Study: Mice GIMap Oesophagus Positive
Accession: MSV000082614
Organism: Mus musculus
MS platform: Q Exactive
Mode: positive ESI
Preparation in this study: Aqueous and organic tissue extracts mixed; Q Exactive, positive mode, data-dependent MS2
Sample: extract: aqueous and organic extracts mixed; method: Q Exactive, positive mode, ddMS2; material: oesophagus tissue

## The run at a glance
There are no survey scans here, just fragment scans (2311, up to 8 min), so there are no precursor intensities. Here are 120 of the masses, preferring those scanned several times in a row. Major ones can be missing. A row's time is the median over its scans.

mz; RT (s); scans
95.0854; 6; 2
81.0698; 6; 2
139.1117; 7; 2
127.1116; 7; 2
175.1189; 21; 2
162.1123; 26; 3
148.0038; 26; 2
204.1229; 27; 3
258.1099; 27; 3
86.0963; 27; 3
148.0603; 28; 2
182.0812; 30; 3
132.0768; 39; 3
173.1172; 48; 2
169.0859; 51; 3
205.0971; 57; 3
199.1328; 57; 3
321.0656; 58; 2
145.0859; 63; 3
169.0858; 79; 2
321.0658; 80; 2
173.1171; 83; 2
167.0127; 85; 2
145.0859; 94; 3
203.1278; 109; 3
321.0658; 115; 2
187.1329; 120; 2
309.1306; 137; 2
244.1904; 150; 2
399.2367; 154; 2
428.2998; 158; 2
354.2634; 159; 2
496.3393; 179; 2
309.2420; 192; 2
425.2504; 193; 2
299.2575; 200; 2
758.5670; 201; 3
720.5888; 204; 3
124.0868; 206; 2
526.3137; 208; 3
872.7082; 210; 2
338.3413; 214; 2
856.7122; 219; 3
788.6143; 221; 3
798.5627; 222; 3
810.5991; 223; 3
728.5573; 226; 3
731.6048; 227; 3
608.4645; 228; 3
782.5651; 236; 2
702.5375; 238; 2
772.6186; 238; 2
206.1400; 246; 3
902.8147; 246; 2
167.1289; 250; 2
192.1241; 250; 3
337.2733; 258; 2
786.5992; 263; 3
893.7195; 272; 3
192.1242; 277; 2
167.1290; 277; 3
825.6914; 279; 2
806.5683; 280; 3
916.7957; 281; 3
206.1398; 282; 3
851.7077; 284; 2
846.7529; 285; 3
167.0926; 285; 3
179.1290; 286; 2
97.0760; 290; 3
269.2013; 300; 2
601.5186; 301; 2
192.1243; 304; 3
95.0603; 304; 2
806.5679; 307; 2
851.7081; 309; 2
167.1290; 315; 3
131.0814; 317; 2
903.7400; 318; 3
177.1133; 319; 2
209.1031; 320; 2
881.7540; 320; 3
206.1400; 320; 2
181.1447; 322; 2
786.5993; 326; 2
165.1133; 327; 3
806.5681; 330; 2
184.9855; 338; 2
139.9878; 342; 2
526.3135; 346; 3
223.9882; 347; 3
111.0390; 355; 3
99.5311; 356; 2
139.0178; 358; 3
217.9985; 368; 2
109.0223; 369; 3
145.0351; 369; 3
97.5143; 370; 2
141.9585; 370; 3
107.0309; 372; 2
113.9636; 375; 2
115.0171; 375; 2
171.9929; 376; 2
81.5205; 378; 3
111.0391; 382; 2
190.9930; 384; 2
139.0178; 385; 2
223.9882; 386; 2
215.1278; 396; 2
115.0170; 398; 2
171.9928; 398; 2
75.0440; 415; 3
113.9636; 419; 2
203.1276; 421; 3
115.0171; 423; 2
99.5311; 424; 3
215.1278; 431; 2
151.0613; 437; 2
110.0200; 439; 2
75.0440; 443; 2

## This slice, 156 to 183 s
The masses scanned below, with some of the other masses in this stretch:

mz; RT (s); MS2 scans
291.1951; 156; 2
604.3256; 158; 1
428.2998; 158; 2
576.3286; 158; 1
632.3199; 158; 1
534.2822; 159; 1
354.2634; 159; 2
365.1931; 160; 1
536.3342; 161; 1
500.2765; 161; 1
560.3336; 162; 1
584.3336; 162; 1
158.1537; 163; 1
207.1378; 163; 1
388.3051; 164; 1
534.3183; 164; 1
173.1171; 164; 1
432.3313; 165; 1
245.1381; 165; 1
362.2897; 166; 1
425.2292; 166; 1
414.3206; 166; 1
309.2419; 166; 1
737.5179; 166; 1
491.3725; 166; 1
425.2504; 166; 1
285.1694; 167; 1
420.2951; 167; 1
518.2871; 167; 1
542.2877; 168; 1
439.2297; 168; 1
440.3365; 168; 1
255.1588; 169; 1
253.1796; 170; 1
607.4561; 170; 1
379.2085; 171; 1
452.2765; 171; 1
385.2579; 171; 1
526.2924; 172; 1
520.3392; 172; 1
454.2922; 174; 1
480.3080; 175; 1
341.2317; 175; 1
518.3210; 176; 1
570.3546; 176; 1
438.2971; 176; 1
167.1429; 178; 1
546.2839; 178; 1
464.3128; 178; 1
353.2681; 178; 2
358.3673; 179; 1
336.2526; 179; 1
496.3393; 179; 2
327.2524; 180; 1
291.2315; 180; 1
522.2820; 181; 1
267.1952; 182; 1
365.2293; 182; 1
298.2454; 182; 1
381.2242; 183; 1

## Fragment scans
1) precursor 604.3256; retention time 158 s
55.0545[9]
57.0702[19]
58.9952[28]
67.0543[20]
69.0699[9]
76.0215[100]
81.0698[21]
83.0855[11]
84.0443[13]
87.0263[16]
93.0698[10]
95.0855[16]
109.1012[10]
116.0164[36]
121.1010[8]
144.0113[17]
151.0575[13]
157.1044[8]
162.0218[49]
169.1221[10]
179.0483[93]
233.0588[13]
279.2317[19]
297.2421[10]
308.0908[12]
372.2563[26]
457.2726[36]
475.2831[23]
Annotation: Likely formula C28H49N3O9S ([M+H]+, ion C28H50N3O9S+). Estimated probability 0.80. Class: Carboxylic acids and derivatives.
Peaks: 55.0545: C4H7+; 57.0702: C4H9+; 58.9952: C2H3S+; 67.0543: C5H7+; 69.0699: C5H9+; 76.0215: C2H6NS+; 81.0698: C6H9+; 83.0855: C6H11+; 84.0443: C4H6NO+; 87.0263: C4H7S+; 93.0698: C7H9+; 95.0855: C7H11+; 109.1012: C8H13+; 116.0164: C4H6NOS+; 121.1010: C9H13+; 144.0113: C5H6NO2S+; 151.0575: C9H11S+; 157.1044: C9H17S+; 162.0218: C5H8NO3S+; 169.1221: C10H17O2+; 279.2317: C18H31O2+; 297.2421: C18H33O3+; 372.2563: C20H38NO3S+; 457.2726: C23H41N2O5S+ loss of C5H9NO4; 475.2831: C23H43N2O6S+ loss of C5H7NO3

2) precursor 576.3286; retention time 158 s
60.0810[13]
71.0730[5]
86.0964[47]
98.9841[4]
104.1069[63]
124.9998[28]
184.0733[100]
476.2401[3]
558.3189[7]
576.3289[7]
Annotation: Likely formula C28H50NO9P ([M+H]+, ion C28H51NO9P+). Estimated probability 0.98. Class: Glycerophospholipids.
Peaks: 60.0810: C3H10N+; 86.0964: C5H12N+; 98.9841: H4O4P+; 104.1069: C5H14NO+; 124.9998: C2H6O4P+; 184.0733: C5H15NO4P+; 558.3189: C28H49NO8P+ loss of H2O; 576.3289: C28H51NO9P+ (precursor)

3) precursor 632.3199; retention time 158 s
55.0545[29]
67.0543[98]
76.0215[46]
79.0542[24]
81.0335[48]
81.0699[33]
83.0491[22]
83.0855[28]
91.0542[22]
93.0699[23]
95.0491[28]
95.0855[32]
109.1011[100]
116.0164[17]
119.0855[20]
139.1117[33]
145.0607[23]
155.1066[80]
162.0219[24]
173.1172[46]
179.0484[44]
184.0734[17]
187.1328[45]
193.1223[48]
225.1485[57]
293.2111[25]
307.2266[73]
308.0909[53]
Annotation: Best ion formula, uncertain: C29H50N3O10S+. Estimated probability 0.72.
Peaks: 55.0545: C4H7+; 67.0543: C5H7+; 76.0215: C2H6NS+; 79.0542: C6H7+; 81.0335: C5H5O+; 81.0699: C6H9+; 83.0491: C5H7O+; 83.0855: C6H11+; 91.0542: C7H7+; 93.0699: C7H9+; 95.0491: C6H7O+; 95.0855: C7H11+; 109.1011: C8H13+; 116.0164: C4H6NOS+; 119.0855: C9H11+; 139.1117: C9H15O+; 145.0607: C5H9N2O3+; 155.1066: C9H15O2+; 162.0219: C5H8NO3S+; 173.1172: C9H17O3+; 187.1328: C10H19O3+; 193.1223: C12H17O2+; 225.1485: C13H21O3+; 293.2111: C18H29O3+; 307.2266: C19H31O3+

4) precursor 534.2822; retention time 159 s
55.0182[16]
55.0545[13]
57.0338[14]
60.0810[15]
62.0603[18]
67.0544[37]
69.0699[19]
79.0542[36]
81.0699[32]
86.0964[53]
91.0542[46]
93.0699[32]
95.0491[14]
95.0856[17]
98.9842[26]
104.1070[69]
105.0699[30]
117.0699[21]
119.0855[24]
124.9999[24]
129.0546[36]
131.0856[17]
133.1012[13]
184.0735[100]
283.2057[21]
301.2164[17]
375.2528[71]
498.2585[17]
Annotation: Formula candidates: C25H45NO9P+ 0.87; C30H41NNaO6+ 0.10. If right, neutral C25H44NO9P, [M+H]+. If C25H45NO9P+: assigned product ions: 375.2528 C23H35O4+, 301.2164 C20H29O2+, 283.2057 C20H27O+, 184.0735 C5H15NO4P+, 133.1012 C10H13+, 131.0856 C10H11+, 129.0546 C6H9O3+, 124.9999 C2H6O4P+, 119.0855 C9H11+, 117.0699 C9H9+, 105.0699 C8H9+, 104.1070 C5H14NO+, 98.9842 H4O4P+, 95.0856 C7H11+, 95.0491 C6H7O+, 93.0699 C7H9+, 91.0542 C7H7+, 86.0964 C5H12N+, 81.0699 C6H9+, 79.0542 C6H7+, 69.0699 C5H9+, 67.0544 C5H7+, 62.0603 C2H8NO+, 60.0810 C3H10N+, 57.0338 C3H5O+, 55.0545 C4H7+, 55.0182 C3H3O+. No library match.

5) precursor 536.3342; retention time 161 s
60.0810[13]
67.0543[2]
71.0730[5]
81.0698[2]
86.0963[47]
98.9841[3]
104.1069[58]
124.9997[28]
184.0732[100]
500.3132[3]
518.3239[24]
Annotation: A weak lead: LPC 18:2;O, C26H50NO8P, [M+H]+. Estimated probability 0.95.
Peaks: 60.0810: C3H10N+; 86.0963: C5H12N+; 104.1069: C5H14NO+; 124.9997: C2H6O4P+; 184.0732: C5H15NO4P+; 518.3239: C26H49NO7P+ loss of H2O

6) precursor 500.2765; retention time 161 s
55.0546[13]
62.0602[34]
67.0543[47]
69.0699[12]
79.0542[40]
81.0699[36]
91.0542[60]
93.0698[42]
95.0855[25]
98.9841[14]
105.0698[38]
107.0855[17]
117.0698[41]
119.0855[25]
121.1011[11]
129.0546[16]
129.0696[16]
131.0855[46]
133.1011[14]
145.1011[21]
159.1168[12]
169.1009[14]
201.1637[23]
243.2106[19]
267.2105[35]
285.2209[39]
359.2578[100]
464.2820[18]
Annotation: Likely the lipid LPE 20:5 (C25H42NO7P, [M+H]+). Estimated probability 0.83.
Peaks: 55.0546: C4H7+; 62.0602: C2H8NO+; 67.0543: C5H7+; 69.0699: C5H9+; 79.0542: C6H7+; 81.0699: C6H9+; 91.0542: C7H7+; 93.0698: C7H9+; 95.0855: C7H11+; 98.9841: H4O4P+; 105.0698: C8H9+; 107.0855: C8H11+; 117.0698: C9H9+; 119.0855: C9H11+; 121.1011: C9H13+; 129.0546: C6H9O3+; 129.0696: C10H9+; 131.0855: C10H11+; 133.1011: C10H13+; 145.1011: C11H13+; 159.1168: C12H15+; 169.1009: C13H13+; 201.1637: C15H21+; 243.2106: C18H27+; 267.2105: C20H27+; 285.2209: C20H29O+; 359.2578: C23H35O3+ loss of C2H8NO4P

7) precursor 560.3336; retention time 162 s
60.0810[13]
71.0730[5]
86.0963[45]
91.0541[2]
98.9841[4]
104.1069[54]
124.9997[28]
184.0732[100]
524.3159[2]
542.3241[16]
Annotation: Likely formula C28H50NO8P ([M+H]+, ion C28H51NO8P+). Estimated probability 0.99. Class: Glycerophospholipids.
Peaks: 60.0810: C3H10N+; 86.0963: C5H12N+; 104.1069: C5H14NO+; 124.9997: C2H6O4P+; 184.0732: C5H15NO4P+; 542.3241: C28H49NO7P+ loss of H2O

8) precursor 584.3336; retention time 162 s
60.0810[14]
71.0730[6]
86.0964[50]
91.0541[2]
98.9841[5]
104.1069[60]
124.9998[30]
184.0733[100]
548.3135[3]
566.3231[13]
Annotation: A weak lead: LPC 22:6;O, C30H50NO8P, [M+H]+. Estimated probability 0.59.
Peaks: 60.0810: C3H10N+; 86.0964: C5H12N+; 98.9841: H4O4P+; 104.1069: C5H14NO+; 124.9998: C2H6O4P+; 184.0733: C5H15NO4P+; 566.3231: C30H49NO7P+ loss of H2O

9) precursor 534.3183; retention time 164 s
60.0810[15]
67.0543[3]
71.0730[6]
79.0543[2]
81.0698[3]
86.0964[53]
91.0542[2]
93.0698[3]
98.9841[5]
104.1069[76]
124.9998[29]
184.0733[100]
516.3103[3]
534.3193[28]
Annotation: Likely the lipid PC 18:2 (C26H48NO8P, [M+H]+). Estimated probability 0.71.
Peaks: 60.0810: C3H10N+; 86.0964: C5H12N+; 98.9841: H4O4P+; 104.1069: C5H14NO+; 124.9998: C2H6O4P+; 184.0733: C5H15NO4P+; 534.3193: C26H49NO8P+ (precursor)

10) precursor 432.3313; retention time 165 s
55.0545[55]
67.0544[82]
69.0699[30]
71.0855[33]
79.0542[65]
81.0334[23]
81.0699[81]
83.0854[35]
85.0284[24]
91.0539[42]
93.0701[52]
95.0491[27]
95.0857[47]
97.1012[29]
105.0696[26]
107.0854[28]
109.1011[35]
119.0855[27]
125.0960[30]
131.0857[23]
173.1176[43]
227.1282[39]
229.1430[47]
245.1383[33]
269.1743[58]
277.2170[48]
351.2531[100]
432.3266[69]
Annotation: Best ion formula, uncertain: C23H46NO6+. Another ion of the same compound would help confirm this. Estimated probability 0.88.
Peaks: 55.0545: C4H7+; 67.0544: C5H7+; 69.0699: C5H9+; 71.0855: C5H11+; 79.0542: C6H7+; 81.0334: C5H5O+; 81.0699: C6H9+; 83.0854: C6H11+; 85.0284: C4H5O2+; 91.0539: C7H7+; 93.0701: C7H9+; 95.0491: C6H7O+; 95.0857: C7H11+; 97.1012: C7H13+; 105.0696: C8H9+; 107.0854: C8H11+; 109.1011: C8H13+; 119.0855: C9H11+; 125.0960: C8H13O+; 131.0857: C10H11+; 173.1176: C9H17O3+; 227.1282: C12H19O4+; 229.1430: C12H21O4+; 245.1383: C12H21O5+ loss of C11H25NO; 351.2531: C21H35O4+

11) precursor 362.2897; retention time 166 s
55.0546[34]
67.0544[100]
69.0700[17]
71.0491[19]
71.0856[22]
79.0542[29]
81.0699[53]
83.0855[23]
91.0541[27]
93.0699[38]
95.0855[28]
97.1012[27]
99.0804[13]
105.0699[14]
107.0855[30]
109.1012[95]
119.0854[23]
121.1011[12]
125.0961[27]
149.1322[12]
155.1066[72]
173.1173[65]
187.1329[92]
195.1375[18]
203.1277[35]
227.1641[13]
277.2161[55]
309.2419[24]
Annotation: Likely formula C19H36O5 ([M+NH4]+, ion C19H40NO5+). Estimated probability 0.99.
Peaks: 55.0546: C4H7+; 67.0544: C5H7+; 69.0700: C5H9+; 71.0491: C4H7O+; 71.0856: C5H11+; 79.0542: C6H7+; 81.0699: C6H9+; 83.0855: C6H11+; 91.0541: C7H7+; 93.0699: C7H9+; 95.0855: C7H11+; 97.1012: C7H13+; 99.0804: C6H11O+; 105.0699: C8H9+; 107.0855: C8H11+; 109.1012: C8H13+; 119.0854: C9H11+; 121.1011: C9H13+; 125.0961: C8H13O+; 149.1322: C11H17+; 155.1066: C9H15O2+; 173.1173: C9H17O3+ loss of C10H23NO2; 187.1329: C10H19O3+ loss of C9H21NO2; 195.1375: C12H19O2+; 203.1277: C10H19O4+ loss of C9H21NO; 277.2161: C18H29O2+; 309.2419: C19H33O3+ loss of 2 H2O + NH3

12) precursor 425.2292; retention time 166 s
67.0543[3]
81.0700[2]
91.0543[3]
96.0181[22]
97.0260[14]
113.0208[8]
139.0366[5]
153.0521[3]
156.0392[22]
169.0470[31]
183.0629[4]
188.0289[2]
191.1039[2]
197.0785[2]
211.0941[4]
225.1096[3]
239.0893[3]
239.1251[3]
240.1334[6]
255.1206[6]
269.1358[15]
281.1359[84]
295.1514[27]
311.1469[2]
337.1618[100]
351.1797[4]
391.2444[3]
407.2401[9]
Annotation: Best ion formula, uncertain: C21H38KO6+. Another ion of the same compound would help confirm this.

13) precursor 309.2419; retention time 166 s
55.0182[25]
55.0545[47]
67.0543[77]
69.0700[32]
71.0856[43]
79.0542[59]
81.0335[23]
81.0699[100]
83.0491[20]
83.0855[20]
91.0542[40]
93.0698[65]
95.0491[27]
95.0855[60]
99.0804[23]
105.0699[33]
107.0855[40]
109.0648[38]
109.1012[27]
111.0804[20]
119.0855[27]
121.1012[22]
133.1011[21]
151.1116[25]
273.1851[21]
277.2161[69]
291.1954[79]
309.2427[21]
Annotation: Appears at about the same time as scan 11, and together they fit one molecule, C19H36O5, as [M+NH4]+ there and [M+H-2H2O]+ here. Going by this scan only: A weak lead: FA 18:3;O methyl ester, C19H32O3, [M+H]+. Estimated probability 0.62.
Peaks: 55.0182: C3H3O+; 55.0545: C4H7+; 67.0543: C5H7+; 69.0700: C5H9+; 71.0856: C5H11+; 79.0542: C6H7+; 81.0335: C5H5O+; 81.0699: C6H9+; 83.0491: C5H7O+; 83.0855: C6H11+; 91.0542: C7H7+; 93.0698: C7H9+; 95.0491: C6H7O+; 95.0855: C7H11+; 99.0804: C6H11O+; 105.0699: C8H9+; 107.0855: C8H11+; 109.0648: C7H9O+; 109.1012: C8H13+; 111.0804: C7H11O+ loss of C12H22O2; 119.0855: C9H11+ loss of C10H22O3; 121.1012: C9H13+ loss of C10H20O3; 133.1011: C10H13+ loss of C9H20O3; 151.1116: C10H15O+ loss of C9H18O2; 277.2161: C18H29O2+ loss of CH4O; 309.2427: C19H33O3+ (precursor)

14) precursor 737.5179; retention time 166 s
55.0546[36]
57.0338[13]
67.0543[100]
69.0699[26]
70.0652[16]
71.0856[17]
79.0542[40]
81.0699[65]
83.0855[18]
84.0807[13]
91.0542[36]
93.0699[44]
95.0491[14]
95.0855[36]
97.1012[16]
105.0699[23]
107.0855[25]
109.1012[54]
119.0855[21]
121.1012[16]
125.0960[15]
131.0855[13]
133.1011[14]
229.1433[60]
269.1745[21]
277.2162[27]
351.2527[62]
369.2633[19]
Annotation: Fragments with one fitting formula: 133.1011 C10H13+, 131.0855 C10H11+, 125.0960 C8H13O+, 121.1012 C9H13+, 119.0855 C9H11+, 109.1012 C8H13+, 107.0855 C8H11+, 105.0699 C8H9+, 97.1012 C7H13+, 95.0855 C7H11+, 95.0491 C6H7O+, 93.0699 C7H9+, 91.0542 C7H7+, 84.0807 C5H10N+, 83.0855 C6H11+, 81.0699 C6H9+, 79.0542 C6H7+, 71.0856 C5H11+, 70.0652 C4H8N+, 69.0699 C5H9+, 67.0543 C5H7+, 57.0338 C3H5O+, 55.0546 C4H7+. Commonly read as 91.0542 (benzyl or tropylium), 70.0652 (proline immonium), though other structures fit. No confident formula. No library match.

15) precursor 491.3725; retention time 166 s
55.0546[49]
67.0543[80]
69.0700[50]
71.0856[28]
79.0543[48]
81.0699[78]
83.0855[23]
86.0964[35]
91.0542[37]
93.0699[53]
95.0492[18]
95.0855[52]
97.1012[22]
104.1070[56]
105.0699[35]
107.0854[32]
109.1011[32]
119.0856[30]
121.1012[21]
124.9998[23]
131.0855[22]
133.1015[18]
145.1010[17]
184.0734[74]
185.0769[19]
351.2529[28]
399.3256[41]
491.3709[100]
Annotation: Fragments with one fitting formula: 145.1010 C11H13+, 133.1015 C10H13+, 131.0855 C10H11+, 121.1012 C9H13+, 119.0856 C9H11+, 109.1011 C8H13+, 107.0854 C8H11+, 105.0699 C8H9+, 104.1070 C5H14NO+, 97.1012 C7H13+, 95.0855 C7H11+, 95.0492 C6H7O+, 93.0699 C7H9+, 91.0542 C7H7+, 86.0964 C5H12N+, 83.0855 C6H11+, 81.0699 C6H9+, 79.0543 C6H7+, 71.0856 C5H11+, 69.0700 C5H9+, 67.0543 C5H7+, 55.0546 C4H7+. Commonly read as 104.1070 (choline), 91.0542 (benzyl or tropylium), though other structures fit. No confident formula. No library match.

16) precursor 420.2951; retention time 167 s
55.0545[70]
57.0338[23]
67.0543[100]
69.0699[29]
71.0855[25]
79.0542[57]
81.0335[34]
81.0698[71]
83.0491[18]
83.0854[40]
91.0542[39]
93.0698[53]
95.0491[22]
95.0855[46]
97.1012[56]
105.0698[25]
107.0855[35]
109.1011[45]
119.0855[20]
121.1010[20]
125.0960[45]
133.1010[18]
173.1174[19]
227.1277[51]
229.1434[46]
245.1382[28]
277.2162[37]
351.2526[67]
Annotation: Best ion formula, uncertain: C21H42NO7+. Estimated probability 0.68.
Peaks: 55.0545: C4H7+; 57.0338: C3H5O+; 67.0543: C5H7+; 69.0699: C5H9+; 71.0855: C5H11+; 79.0542: C6H7+; 81.0335: C5H5O+; 81.0698: C6H9+; 83.0491: C5H7O+; 83.0854: C6H11+; 91.0542: C7H7+; 93.0698: C7H9+; 95.0491: C6H7O+; 95.0855: C7H11+; 97.1012: C7H13+; 105.0698: C8H9+; 107.0855: C8H11+; 109.1011: C8H13+; 119.0855: C9H11+; 121.1010: C9H13+; 125.0960: C8H13O+; 133.1010: C10H13+; 173.1174: C9H17O3+; 227.1277: C12H19O4+; 229.1434: C12H21O4+ loss of C9H21NO3; 245.1382: C12H21O5+ loss of C9H21NO2; 277.2162: C18H29O2+

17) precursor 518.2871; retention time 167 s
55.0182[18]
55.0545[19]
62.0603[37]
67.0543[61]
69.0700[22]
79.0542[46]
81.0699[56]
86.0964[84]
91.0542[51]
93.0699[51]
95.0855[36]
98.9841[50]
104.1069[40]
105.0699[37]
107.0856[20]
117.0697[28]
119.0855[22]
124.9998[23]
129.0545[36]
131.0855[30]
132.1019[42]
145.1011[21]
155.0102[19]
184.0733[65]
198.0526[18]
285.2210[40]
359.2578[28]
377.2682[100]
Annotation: Best ion formula, uncertain: C25H45NO8P+. Estimated probability 0.65.
Peaks: 55.0182: C3H3O+; 55.0545: C4H7+; 62.0603: C2H8NO+; 67.0543: C5H7+; 69.0700: C5H9+; 79.0542: C6H7+; 81.0699: C6H9+; 86.0964: C5H12N+; 91.0542: C7H7+; 93.0699: C7H9+; 95.0855: C7H11+; 98.9841: H4O4P+; 104.1069: C5H14NO+; 105.0699: C8H9+; 107.0856: C8H11+; 117.0697: C9H9+; 119.0855: C9H11+; 124.9998: C2H6O4P+; 129.0545: C6H9O3+; 131.0855: C10H11+; 132.1019: C6H14NO2+; 145.1011: C11H13+; 155.0102: C3H8O5P+; 184.0733: C5H15NO4P+; 198.0526: C5H13NO5P+; 285.2210: C20H29O+; 359.2578: C23H35O3+; 377.2682: C23H37O4+ loss of C2H8NO4P

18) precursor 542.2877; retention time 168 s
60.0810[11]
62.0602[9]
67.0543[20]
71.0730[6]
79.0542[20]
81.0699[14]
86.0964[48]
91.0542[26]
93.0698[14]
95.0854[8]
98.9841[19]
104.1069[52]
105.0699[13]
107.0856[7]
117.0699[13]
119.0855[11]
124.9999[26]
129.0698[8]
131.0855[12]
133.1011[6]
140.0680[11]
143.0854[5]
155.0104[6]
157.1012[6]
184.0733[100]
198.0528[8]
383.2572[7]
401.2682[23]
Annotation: Best ion formula, uncertain: C27H45NO8P+. Another ion of the same compound would help confirm this. Estimated probability 0.72.
Peaks: 60.0810: C3H10N+; 62.0602: C2H8NO+; 67.0543: C5H7+; 79.0542: C6H7+; 81.0699: C6H9+; 86.0964: C5H12N+; 91.0542: C7H7+; 93.0698: C7H9+; 95.0854: C7H11+; 98.9841: H4O4P+; 104.1069: C5H14NO+; 105.0699: C8H9+; 107.0856: C8H11+; 117.0699: C9H9+; 119.0855: C9H11+; 124.9999: C2H6O4P+; 129.0698: C10H9+; 131.0855: C10H11+; 133.1011: C10H13+; 143.0854: C11H11+; 155.0104: C3H8O5P+; 157.1012: C12H13+; 184.0733: C5H15NO4P+; 198.0528: C5H13NO5P+; 383.2572: C25H35O3+; 401.2682: C25H37O4+ loss of C2H8NO4P

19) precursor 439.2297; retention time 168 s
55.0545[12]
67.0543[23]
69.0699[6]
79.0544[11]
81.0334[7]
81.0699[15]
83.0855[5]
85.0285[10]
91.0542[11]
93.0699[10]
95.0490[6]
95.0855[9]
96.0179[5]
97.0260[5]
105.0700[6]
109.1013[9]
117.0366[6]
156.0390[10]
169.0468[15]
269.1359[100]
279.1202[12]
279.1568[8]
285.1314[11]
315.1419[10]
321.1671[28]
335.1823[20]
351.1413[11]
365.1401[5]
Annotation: Best ion formula, uncertain: C21H36NaO8+. Estimated probability 0.53.
Peaks: 55.0545: C4H7+; 67.0543: C5H7+; 69.0699: C5H9+; 79.0544: C6H7+; 81.0334: C5H5O+; 81.0699: C6H9+; 83.0855: C6H11+; 85.0285: C4H5O2+; 91.0542: C7H7+; 93.0699: C7H9+; 95.0490: C6H7O+; 95.0855: C7H11+; 97.0260: C3H6NaO2+; 105.0700: C8H9+; 109.1013: C8H13+; 169.0468: C6H10NaO4+; 269.1359: C12H22NaO5+ loss of C9H14O3; 279.1202: C13H20NaO5+ loss of C8H16O3; 279.1568: C14H24NaO4+ loss of C7H12O4; 285.1314: C12H22NaO6+ loss of C9H14O2; 315.1419: C13H24NaO7+ loss of C8H12O; 321.1671: C16H26NaO5+ loss of C5H10O3; 335.1823: C17H28NaO5+ loss of C4H8O3; 351.1413: C16H24NaO7+ loss of C5H12O

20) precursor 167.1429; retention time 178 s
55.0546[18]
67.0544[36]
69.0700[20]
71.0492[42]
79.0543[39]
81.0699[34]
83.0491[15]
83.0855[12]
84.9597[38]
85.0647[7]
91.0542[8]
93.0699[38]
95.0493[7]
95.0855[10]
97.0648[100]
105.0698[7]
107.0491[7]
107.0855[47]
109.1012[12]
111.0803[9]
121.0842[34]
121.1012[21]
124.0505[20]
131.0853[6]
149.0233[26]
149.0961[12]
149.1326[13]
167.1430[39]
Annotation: Likely formula C11H18O ([M+H]+, ion C11H19O+). Estimated probability 0.72.
Peaks: 55.0546: C4H7+ loss of C7H12O; 67.0544: C5H7+ loss of C6H12O; 69.0700: C5H9+ loss of C6H10O; 71.0492: C4H7O+ loss of C7H12; 79.0543: C6H7+ loss of C5H12O; 81.0699: C6H9+ loss of C5H10O; 83.0491: C5H7O+ loss of C6H12; 83.0855: C6H11+ loss of C5H8O; 85.0647: C5H9O+ loss of C6H10; 91.0542: C7H7+; 93.0699: C7H9+ loss of C4H10O; 95.0493: C6H7O+ loss of C5H12; 95.0855: C7H11+ loss of C4H8O; 97.0648: C6H9O+ loss of C5H10; 105.0698: C8H9+; 107.0855: C8H11+ loss of C3H8O; 109.1012: C8H13+ loss of C3H6O; 111.0803: C7H11O+ loss of C4H8; 121.1012: C9H13+ loss of C2H6O; 149.1326: C11H17+ loss of H2O; 167.1430: C11H19O+ (precursor)
Possible structures for C11H18O [M+H]+ (probability): 0.43 2,4-Undecadienal, CCCCCCC=CC=CC=O; 0.11 undec-4-en-1-yn-3-ol, C#CC(O)C=CCCCCCC; 0.46 something else

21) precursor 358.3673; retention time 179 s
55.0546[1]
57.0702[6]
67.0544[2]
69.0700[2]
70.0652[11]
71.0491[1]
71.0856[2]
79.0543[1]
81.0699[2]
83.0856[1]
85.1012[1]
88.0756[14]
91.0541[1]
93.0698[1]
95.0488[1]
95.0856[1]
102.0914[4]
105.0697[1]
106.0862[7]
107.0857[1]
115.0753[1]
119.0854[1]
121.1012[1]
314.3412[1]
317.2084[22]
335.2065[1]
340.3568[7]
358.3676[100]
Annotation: Ion formula C22H48NO2+; adduct and structure open. Estimated probability 1.00.
Peaks: 55.0546: C4H7+; 57.0702: C4H9+; 67.0544: C5H7+; 69.0700: C5H9+; 71.0856: C5H11+; 79.0543: C6H7+; 81.0699: C6H9+; 85.1012: C6H13+; 93.0698: C7H9+; 95.0856: C7H11+; 121.1012: C9H13+; 340.3568: C22H46NO+ loss of H2O; 358.3676: C22H48NO2+ (precursor)

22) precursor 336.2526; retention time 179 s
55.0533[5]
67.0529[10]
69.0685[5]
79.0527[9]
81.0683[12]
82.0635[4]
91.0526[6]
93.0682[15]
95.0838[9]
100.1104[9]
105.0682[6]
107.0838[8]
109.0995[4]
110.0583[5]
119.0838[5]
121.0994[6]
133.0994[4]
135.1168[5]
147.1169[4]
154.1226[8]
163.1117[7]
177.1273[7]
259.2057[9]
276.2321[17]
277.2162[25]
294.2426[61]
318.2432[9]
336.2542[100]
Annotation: Ion formula C20H34NO3+; adduct and structure open. This scan alone may not settle the call. Estimated probability 0.97.
Peaks: 55.0533: C4H7+; 135.1168: C10H15+; 147.1169: C11H15+ loss of C9H19NO3; 154.1226: C9H16NO+ loss of C11H18O2; 163.1117: C11H15O+ loss of C9H19NO2; 177.1273: C12H17O+ loss of C8H17NO2; 259.2057: C18H27O+ loss of C2H7NO2; 276.2321: C18H30NO+ loss of C2H4O2; 277.2162: C18H29O2+ loss of C2H5NO; 294.2426: C18H32NO2+ loss of C2H2O; 318.2432: C20H32NO2+ loss of H2O; 336.2542: C20H34NO3+ (precursor)

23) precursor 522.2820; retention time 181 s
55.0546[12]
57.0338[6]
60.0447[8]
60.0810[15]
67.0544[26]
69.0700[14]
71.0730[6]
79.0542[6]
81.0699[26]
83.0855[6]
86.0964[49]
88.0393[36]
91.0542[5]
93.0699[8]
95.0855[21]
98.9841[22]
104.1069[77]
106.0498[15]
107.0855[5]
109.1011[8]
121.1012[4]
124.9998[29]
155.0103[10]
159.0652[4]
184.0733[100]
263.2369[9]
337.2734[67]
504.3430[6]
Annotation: Likely the lipid LPS 18:2 (C24H44NO9P, [M+H]+). This scan alone may not settle the call. Estimated probability 0.77.
Peaks: 55.0546: C4H7+; 57.0338: C3H5O+; 60.0447: C2H6NO+; 60.0810: C3H10N+; 67.0544: C5H7+; 69.0700: C5H9+; 79.0542: C6H7+; 81.0699: C6H9+; 83.0855: C6H11+; 86.0964: C5H12N+; 88.0393: C3H6NO2+; 91.0542: C7H7+; 93.0699: C7H9+; 95.0855: C7H11+; 98.9841: H4O4P+; 104.1069: C5H14NO+; 106.0498: C3H8NO3+; 107.0855: C8H11+; 109.1011: C8H13+; 124.9998: C2H6O4P+; 155.0103: C3H8O5P+; 159.0652: C7H11O4+; 184.0733: C5H15NO4P+; 263.2369: C18H31O+; 337.2734: C21H37O3+ loss of C3H8NO6P

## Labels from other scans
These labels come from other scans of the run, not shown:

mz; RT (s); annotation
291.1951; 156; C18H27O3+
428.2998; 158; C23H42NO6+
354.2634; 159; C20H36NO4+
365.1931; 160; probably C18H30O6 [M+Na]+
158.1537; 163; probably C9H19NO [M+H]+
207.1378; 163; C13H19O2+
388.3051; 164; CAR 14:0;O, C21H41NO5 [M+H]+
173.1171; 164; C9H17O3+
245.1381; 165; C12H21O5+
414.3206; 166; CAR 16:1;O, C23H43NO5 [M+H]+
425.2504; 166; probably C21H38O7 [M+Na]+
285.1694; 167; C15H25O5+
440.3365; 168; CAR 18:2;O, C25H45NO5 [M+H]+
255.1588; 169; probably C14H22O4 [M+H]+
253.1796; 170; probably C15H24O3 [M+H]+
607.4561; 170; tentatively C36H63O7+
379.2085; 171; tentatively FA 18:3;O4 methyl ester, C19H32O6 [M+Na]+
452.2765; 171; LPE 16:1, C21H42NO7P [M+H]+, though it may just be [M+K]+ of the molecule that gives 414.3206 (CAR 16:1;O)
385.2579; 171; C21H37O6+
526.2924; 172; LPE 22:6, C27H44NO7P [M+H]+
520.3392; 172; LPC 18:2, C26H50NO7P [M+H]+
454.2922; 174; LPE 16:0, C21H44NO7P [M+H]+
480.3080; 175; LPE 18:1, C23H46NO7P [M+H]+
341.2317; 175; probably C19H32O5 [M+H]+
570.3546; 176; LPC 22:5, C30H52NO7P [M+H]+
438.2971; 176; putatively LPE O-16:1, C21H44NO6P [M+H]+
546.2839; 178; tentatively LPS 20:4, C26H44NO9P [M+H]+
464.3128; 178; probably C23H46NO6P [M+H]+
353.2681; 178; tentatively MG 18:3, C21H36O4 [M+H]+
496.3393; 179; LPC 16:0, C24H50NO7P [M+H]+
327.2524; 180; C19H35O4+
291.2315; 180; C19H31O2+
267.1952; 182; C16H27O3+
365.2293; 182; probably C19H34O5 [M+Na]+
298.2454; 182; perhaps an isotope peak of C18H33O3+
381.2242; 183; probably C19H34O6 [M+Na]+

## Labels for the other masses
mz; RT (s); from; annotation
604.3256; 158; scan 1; probably C28H49N3O9S [M+H]+
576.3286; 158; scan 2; probably C28H50NO9P [M+H]+
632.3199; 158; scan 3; tentatively C29H50N3O10S+
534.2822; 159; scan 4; unlabelled
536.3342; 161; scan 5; tentatively LPC 18:2;O, C26H50NO8P [M+H]+
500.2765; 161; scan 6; likely LPE 20:5, C25H42NO7P [M+H]+
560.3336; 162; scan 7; probably C28H50NO8P [M+H]+
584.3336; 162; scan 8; tentatively LPC 22:6;O, C30H50NO8P [M+H]+
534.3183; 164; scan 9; likely PC 18:2, C26H48NO8P [M+H]+
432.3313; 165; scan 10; tentatively C23H46NO6+
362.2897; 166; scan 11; probably C19H36O5 [M+NH4]+
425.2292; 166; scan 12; tentatively C21H38KO6+
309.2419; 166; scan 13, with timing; tentatively FA 18:3;O methyl ester, C19H32O3 [M+H]+, though it may just be [M+H-2H2O]+ of the molecule that gives 362.2897 (C19H36O5)
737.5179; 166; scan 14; unlabelled
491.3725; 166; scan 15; unlabelled
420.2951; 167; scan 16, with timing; probably [M+NH4]+ of the molecule that gives 425.2504 (C21H38O7)
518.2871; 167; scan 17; tentatively C25H45NO8P+
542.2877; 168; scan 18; tentatively C27H45NO8P+
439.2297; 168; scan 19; tentatively C21H36NaO8+
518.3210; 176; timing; probably [M+Na]+ of the molecule that gives 496.3393 (LPC 16:0)
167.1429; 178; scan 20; probably C11H18O [M+H]+
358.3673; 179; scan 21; C22H48NO2+
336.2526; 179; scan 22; probably C20H34NO3+
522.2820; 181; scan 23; likely LPS 18:2, C24H44NO9P [M+H]+

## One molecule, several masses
- At 166 s, 2 masses probably come from one molecule, C21H38O7: 425.2504 [M+Na]+ and 420.2951 [M+NH4]+.
- At 179 s, 2 masses probably come from one molecule, LPC 16:0 (C24H50NO7P): 496.3393 [M+H]+ and 518.3210 [M+Na]+.